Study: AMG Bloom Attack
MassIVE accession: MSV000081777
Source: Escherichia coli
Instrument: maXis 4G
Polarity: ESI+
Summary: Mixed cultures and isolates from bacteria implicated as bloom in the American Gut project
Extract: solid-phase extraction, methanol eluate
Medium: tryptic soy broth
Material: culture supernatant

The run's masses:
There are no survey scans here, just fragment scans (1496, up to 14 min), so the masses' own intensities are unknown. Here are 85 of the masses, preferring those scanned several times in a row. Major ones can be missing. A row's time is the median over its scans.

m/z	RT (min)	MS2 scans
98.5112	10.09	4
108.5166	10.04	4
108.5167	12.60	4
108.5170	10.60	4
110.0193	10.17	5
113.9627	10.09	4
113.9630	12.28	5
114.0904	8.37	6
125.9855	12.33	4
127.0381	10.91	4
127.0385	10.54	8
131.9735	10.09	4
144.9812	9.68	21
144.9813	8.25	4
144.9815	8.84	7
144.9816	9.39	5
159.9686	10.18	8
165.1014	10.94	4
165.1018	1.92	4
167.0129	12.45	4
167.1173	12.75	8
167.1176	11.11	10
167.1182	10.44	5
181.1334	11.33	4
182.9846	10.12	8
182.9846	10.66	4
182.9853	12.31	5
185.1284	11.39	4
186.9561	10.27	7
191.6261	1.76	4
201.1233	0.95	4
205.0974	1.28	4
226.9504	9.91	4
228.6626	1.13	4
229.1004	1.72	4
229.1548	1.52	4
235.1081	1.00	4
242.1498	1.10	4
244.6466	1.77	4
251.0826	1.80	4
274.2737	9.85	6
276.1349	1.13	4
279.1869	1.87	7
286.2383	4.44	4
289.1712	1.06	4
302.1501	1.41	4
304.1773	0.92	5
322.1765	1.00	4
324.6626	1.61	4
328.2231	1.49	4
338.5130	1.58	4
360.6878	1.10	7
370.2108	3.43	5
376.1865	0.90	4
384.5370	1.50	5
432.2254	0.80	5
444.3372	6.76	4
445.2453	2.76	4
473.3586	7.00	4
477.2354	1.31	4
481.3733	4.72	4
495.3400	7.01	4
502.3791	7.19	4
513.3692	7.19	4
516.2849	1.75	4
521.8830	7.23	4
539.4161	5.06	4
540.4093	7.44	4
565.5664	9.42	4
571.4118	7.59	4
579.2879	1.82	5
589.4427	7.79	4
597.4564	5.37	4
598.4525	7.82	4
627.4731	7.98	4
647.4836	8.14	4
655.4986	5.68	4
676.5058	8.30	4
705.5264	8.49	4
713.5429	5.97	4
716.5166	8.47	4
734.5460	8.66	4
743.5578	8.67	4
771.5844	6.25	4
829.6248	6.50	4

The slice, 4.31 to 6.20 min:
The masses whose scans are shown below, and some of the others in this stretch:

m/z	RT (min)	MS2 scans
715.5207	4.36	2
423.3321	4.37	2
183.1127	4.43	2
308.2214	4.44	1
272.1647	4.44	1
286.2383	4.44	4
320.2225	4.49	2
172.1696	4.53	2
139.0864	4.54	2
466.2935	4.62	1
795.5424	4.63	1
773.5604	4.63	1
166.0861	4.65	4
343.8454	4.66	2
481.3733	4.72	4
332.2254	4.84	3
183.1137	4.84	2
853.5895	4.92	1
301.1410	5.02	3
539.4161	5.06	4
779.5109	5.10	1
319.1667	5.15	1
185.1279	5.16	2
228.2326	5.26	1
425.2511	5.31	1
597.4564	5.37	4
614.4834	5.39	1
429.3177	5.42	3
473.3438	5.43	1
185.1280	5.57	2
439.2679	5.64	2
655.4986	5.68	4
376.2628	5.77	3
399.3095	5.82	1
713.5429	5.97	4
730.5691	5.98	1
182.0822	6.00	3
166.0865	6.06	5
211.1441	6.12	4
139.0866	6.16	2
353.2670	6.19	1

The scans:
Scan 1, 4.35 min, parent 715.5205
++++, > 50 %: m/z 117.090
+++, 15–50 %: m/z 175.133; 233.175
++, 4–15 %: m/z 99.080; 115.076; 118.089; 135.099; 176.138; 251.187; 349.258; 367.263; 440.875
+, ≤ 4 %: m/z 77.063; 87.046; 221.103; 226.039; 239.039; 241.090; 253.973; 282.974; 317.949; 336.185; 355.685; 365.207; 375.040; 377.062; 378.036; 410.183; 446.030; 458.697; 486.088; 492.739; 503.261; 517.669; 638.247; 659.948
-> [M+H]+ of C36H74O13, probably PPG (12), CC(O)COC(C)COC(C)COC(C)COC(C)COC(C)COC(C)COC(C)COC(C)COC(C)COC(C)COC(C)CO. Confidence 0.83. Likely class: Organooxygen compounds.
Annotated peaks:
  m/z 367.263 C25H35O2+
  m/z 349.258 C18H37O6+
  m/z 175.133 C9H19O3+
  m/z 117.090 C6H13O2+
  m/z 99.080 C6H11O+
Structure candidates for C36H74O13 [M+H]+, most likely first:
  PPG (12), CC(O)COC(C)COC(C)COC(C)COC(C)COC(C)COC(C)COC(C)COC(C)COC(C)COC(C)COC(C)CO 0.83
  other 0.17

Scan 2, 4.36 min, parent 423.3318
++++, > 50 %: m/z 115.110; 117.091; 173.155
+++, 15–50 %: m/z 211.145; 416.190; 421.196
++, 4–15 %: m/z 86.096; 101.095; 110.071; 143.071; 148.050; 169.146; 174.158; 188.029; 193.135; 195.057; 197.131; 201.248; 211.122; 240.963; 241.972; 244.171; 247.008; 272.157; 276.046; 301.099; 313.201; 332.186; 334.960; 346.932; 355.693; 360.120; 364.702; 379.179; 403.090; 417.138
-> Best ion formula, uncertain: C22H47O7+.

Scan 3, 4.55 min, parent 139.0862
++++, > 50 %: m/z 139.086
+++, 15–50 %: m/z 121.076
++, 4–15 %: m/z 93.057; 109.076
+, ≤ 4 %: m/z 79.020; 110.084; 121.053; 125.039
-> Likely formula C7H10N2O ([M+H]+, ion C7H11N2O+). Confidence 0.88.
Annotated peaks:
  m/z 139.086 C7H11N2O+ precursor
  m/z 121.076 C7H9N2+ loss of H2O
  m/z 109.076 C6H9N2+ loss of CH2O
  m/z 93.057 C6H7N+•
Structure candidates for C7H10N2O [M+H]+, most likely first:
  2-(3-methylpyrazin-2-yl)ethanol, Cc1nccnc1CCO 0.22
  2-(6-methylpyrazin-2-yl)ethanol, Cc1cncc(CCO)n1 0.21
  2-(5-methylpyrazin-2-yl)ethanol, Cc1cnc(CCO)cn1 0.05
  3-(2-methyl-1H-imidazol-5-yl)prop-2-en-1-ol, Cc1ncc(C=CCO)[nH]1 0.03
  other 0.49

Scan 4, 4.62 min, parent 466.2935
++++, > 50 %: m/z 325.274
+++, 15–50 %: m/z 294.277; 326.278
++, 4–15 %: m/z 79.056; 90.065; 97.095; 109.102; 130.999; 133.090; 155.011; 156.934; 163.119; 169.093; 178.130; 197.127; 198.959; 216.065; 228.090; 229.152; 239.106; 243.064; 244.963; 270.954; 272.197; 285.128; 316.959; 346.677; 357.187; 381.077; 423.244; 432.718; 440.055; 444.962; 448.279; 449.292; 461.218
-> Level 3: LPE 17:1 | C22H44NO7P | [M+H]+. Double-bond position and branching are not determined.
Annotated peaks:
  m/z 448.279 C22H43NO6P+ loss of H2O
  m/z 294.277 C19H36NO+
  m/z 239.106 C16H15O2+
  m/z 155.011 C3H8O5P+

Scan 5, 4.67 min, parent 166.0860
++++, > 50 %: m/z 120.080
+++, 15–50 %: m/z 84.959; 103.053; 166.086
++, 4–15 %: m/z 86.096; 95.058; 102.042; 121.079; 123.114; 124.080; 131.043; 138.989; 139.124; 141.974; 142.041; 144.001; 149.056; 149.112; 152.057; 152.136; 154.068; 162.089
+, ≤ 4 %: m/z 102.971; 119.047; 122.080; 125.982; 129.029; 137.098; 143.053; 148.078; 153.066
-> Likely formula C9H11NO2 ([M+H]+, ion C9H12NO2+). Confidence 0.95.
Annotated peaks:
  m/z 166.086 C9H12NO2+ precursor
  m/z 120.080 C8H10N+ loss of CH2O2
  m/z 103.053 C8H7+ loss of CH5NO2
Structure candidates, most likely first:
  Cinnamic acid, O=C(O)C=Cc1ccccc1 as [M+NH4]+ 0.10
  Phenylalanine, NC(Cc1ccccc1)C(=O)O as [M+H]+ 0.08
  other 0.82

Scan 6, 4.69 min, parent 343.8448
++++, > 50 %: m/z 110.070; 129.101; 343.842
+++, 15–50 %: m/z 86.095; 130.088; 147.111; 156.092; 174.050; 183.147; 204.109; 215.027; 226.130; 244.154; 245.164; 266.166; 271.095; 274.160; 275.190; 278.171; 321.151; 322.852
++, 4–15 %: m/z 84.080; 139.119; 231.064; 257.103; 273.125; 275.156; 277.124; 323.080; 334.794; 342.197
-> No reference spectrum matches. Formula: undetermined. Fragments with one fitting formula: 84.080 C5H10N+.

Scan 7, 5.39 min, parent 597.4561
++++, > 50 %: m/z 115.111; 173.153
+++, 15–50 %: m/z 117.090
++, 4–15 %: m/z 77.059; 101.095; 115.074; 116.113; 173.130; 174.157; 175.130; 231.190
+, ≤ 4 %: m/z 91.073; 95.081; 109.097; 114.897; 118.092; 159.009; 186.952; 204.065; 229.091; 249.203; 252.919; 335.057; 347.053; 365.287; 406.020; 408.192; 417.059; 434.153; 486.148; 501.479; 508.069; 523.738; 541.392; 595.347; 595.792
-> Likely formula C31H64O10 ([M+H]+, ion C31H65O10+). Confidence 0.82. Likely class: Organooxygen compounds.
Annotated peaks:
  m/z 173.153 C10H21O2+
  m/z 117.090 C6H13O2+
  m/z 115.111 C7H15O+
  m/z 115.074 C6H11O2+
  m/z 101.095 C6H13O+
  m/z 77.059 C3H9O2+
Structure candidates for C31H64O10 [M+H]+, most likely first:
  CCCCOC(C)COC(C)COC(C)COC(C)COC(C)COC(C)COC(C)COC(C)COC(C)CO 0.16
  CCCCOCC(C)OCC(C)OCC(C)OCC(C)OCC(C)OCC(C)OCC(C)OCC(C)OCC(C)O 0.15
  other 0.69

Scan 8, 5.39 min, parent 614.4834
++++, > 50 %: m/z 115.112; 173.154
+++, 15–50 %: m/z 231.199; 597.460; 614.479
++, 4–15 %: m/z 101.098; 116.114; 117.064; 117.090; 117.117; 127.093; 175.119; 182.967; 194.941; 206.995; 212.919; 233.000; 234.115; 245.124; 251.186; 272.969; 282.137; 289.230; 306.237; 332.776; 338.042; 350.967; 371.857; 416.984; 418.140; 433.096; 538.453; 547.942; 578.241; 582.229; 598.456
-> Elutes with scan 7, and together they fit one molecule, C31H64O10, as [M+H]+ there and [M+NH4]+ here. So this ion is probably C31H68NO10+.
Annotated peaks:
  m/z 614.479 C31H68NO10+ precursor
  m/z 251.186 C12H27O5+
  m/z 173.154 C10H21O2+
  m/z 117.090 C6H13O2+
  m/z 115.112 C7H15O+

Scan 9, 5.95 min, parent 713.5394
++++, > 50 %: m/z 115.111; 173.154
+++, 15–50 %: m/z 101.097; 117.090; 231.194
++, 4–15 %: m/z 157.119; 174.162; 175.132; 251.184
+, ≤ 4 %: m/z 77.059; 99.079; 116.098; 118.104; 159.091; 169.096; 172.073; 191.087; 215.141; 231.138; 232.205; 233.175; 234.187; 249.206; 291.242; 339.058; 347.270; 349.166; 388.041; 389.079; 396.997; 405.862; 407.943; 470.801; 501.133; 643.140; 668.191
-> Best ion formula, uncertain: C37H77O12+. A better scan would help confirm this. Confidence 0.78.
Annotated peaks:
  m/z 251.184 C12H27O5+
  m/z 231.194 C13H27O3+
  m/z 175.132 C9H19O3+
  m/z 173.154 C10H21O2+
  m/z 117.090 C6H13O2+
  m/z 115.111 C7H15O+
Structure candidates for C37H76O12 [M+H]+, most likely first:
  CCCCOCC(C)OCC(C)OCC(C)OCC(C)OCC(C)OCC(C)OCC(C)OCC(C)OCC(C)OCC(C)OCC(C)O 0.11
  CCCCOC(C)COC(C)COC(C)COC(C)COC(C)COC(C)COC(C)COC(C)COC(C)COC(C)COC(C)CO 0.09
  CCCCOCCCOCCCOCCCOCCCOCCCOCCCOCCCOCCCOCCCOCCCOCCCO 0.05
  other 0.75

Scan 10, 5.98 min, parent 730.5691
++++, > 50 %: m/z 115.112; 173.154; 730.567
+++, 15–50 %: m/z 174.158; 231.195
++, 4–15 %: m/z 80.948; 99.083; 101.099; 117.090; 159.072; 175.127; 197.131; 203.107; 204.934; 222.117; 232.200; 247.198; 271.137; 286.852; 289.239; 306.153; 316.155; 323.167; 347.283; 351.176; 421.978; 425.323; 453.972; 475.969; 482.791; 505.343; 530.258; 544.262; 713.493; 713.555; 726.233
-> Best ion formula, uncertain: C37H80NO12+. Confidence 0.58. Likely class: Organooxygen compounds.
Annotated peaks:
  m/z 730.567 C37H80NO12+ precursor
  m/z 351.176 C19H27O6+
  m/z 323.167 C14H27O8+
  m/z 306.153 C13H24NO7+
  m/z 271.137 C10H23O8+
  m/z 231.195 C13H27O3+
  m/z 203.107 C13H15O2+
  m/z 197.131 C15H17+
  m/z 173.154 C10H21O2+
  m/z 117.090 C6H13O2+
  m/z 115.112 C7H15O+

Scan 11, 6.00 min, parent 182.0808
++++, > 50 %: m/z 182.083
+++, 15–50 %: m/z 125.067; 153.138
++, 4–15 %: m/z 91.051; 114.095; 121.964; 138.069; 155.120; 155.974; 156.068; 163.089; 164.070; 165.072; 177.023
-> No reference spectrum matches. Formula: undetermined. Mass differences fit H2O to 164.070.

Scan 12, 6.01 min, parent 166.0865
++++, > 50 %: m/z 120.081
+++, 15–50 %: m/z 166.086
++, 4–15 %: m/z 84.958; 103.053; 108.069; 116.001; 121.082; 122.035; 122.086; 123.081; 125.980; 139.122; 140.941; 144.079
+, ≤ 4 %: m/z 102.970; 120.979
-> Best ion formula, uncertain: C9H12NO2+. A better scan would help confirm this.

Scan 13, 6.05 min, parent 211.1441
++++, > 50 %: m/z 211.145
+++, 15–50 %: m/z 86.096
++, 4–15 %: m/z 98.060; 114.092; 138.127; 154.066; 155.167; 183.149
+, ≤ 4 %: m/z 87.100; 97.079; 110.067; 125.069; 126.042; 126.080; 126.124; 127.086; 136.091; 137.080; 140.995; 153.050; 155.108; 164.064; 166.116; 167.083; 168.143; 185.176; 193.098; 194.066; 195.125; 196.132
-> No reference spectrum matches. Formula candidates: C11H19N2O2+, score 0.30. Mass differences fit CO to 183.149. Fragments with one fitting formula: 138.127 C9H16N+, 98.060 C5H8NO+, 86.096 C5H12N+.

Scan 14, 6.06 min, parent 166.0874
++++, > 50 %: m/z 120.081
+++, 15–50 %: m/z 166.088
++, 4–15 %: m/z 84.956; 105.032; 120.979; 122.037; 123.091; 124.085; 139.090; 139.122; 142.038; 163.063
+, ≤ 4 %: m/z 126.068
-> Best ion formula, uncertain: C9H12NO2+. A better scan would help confirm this.

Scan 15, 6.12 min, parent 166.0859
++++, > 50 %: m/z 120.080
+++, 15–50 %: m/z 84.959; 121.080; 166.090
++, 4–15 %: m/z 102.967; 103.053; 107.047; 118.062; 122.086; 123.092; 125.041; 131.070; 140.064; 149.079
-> Best ion formula, uncertain: C9H12NO2+. Much of the strong signal is not assigned to this ion.

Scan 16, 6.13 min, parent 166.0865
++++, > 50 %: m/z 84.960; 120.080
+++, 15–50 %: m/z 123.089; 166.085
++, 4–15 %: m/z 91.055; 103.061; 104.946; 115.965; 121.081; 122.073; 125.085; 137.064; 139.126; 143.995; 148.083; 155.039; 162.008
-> Likely formula C9H11NO2 ([M+H]+, ion C9H12NO2+).

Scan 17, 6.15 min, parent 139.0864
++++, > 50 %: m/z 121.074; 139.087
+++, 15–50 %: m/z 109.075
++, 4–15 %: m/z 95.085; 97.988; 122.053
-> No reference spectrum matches. Formula: undetermined. Mass differences fit CH2O to 109.075. Fragments with one fitting formula: 95.085 C7H11+.

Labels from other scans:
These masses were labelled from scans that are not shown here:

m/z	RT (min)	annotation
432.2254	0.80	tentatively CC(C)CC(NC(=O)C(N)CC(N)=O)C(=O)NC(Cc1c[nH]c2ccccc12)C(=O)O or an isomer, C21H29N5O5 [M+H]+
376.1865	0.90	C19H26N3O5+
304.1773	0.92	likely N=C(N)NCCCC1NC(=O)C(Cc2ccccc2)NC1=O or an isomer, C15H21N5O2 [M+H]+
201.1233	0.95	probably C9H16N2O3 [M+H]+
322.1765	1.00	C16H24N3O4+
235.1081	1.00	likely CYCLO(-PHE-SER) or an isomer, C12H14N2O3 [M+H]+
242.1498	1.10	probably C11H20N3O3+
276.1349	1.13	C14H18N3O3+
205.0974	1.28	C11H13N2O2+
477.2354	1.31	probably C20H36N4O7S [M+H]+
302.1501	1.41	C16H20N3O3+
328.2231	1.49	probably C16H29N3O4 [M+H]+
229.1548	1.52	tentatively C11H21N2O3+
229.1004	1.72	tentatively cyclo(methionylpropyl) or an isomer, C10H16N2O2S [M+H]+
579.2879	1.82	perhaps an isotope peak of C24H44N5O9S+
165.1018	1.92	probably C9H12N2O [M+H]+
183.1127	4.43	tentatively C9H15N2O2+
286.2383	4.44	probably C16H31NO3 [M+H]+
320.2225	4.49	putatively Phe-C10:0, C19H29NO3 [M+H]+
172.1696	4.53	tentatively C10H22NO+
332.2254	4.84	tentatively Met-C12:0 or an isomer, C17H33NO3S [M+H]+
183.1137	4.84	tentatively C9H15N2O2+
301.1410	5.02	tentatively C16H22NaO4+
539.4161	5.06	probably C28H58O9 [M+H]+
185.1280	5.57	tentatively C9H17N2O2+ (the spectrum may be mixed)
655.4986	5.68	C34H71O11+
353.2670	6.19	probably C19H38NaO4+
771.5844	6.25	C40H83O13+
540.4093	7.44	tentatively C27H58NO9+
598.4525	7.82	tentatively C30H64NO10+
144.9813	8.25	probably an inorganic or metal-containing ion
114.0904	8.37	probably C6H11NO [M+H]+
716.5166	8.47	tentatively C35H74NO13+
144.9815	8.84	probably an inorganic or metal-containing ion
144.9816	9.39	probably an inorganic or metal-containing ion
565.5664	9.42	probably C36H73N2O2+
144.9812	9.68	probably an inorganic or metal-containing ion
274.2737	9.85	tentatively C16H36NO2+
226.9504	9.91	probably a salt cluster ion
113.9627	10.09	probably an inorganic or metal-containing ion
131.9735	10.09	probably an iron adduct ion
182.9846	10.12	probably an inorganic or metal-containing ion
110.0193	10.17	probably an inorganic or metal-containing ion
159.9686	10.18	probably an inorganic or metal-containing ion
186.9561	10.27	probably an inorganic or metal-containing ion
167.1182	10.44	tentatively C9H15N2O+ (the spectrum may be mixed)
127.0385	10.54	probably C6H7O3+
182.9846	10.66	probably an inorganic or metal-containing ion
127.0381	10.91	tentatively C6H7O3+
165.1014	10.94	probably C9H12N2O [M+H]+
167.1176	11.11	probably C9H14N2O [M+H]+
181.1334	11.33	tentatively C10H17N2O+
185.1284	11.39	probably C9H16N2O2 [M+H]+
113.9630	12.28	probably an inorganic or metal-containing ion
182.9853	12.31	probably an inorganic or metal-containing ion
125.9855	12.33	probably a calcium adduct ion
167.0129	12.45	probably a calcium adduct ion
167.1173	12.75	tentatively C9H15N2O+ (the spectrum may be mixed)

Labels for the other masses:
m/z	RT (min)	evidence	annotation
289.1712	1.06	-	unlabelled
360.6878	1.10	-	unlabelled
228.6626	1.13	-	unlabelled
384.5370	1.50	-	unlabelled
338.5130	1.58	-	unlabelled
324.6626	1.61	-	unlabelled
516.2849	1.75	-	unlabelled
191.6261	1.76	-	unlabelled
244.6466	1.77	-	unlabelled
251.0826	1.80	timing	probably [M+Na]+ of the molecule that gives 229.1004 (tentatively cyclo(methionylpropyl) or an isomer)
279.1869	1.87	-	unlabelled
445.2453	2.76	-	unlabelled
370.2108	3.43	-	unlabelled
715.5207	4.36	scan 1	likely PPG (12), C36H74O13 [M+H]+, usually a lab contaminant
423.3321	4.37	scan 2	tentatively C22H47O7+
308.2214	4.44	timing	probably [M+Na]+ of the molecule that gives 286.2383 (C16H31NO3)
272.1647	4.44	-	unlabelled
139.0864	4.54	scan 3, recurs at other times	probably C7H10N2O [M+H]+ (perhaps background, or a peak's tail)
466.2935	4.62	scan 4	LPE 17:1, C22H44NO7P [M+H]+
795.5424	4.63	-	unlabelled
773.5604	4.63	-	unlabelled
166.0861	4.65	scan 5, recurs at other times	probably C9H11NO2 [M+H]+ (perhaps background, or a peak's tail)
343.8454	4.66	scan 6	unlabelled
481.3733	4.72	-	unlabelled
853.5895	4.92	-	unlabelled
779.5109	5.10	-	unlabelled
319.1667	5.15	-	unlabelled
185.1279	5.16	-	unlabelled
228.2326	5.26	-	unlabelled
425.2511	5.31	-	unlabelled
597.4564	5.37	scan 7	probably C31H64O10 [M+H]+
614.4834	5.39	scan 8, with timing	probably [M+NH4]+ of the molecule that gives 597.4564 (C31H64O10)
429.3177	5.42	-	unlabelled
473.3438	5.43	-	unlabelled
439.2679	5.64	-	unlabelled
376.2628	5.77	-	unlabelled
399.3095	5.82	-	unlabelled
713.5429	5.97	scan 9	tentatively C37H77O12+
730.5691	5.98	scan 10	tentatively C37H80NO12+
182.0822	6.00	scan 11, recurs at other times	unlabelled (perhaps background, or a peak's tail)
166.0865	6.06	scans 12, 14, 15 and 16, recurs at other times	probably C9H11NO2 [M+H]+ (perhaps background, or a peak's tail)
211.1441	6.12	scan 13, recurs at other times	unlabelled (perhaps background, or a peak's tail)
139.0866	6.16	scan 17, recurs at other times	unlabelled (perhaps background, or a peak's tail)
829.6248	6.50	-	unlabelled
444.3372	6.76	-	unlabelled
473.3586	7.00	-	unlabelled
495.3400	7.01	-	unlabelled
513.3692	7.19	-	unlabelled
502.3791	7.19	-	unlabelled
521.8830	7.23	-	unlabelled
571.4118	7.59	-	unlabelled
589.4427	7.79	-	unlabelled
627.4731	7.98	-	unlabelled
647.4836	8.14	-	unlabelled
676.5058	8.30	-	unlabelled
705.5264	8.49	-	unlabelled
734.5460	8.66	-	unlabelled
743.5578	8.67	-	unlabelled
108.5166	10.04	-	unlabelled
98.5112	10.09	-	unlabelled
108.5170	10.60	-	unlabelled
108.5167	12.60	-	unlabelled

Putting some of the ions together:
- At 1.72 min, 2 masses probably come from one molecule, tentatively cyclo(methionylpropyl) or an isomer (C10H16N2O2S): 229.1004 [M+H]+ and 251.0826 [M+Na]+.
- At 4.44 min, 2 masses probably come from one molecule, C16H31NO3: 286.2383 [M+H]+ and 308.2214 [M+Na]+.
- At 5.37 min, 2 masses probably come from one molecule, C31H64O10: 597.4564 [M+H]+ and 614.4834 [M+NH4]+.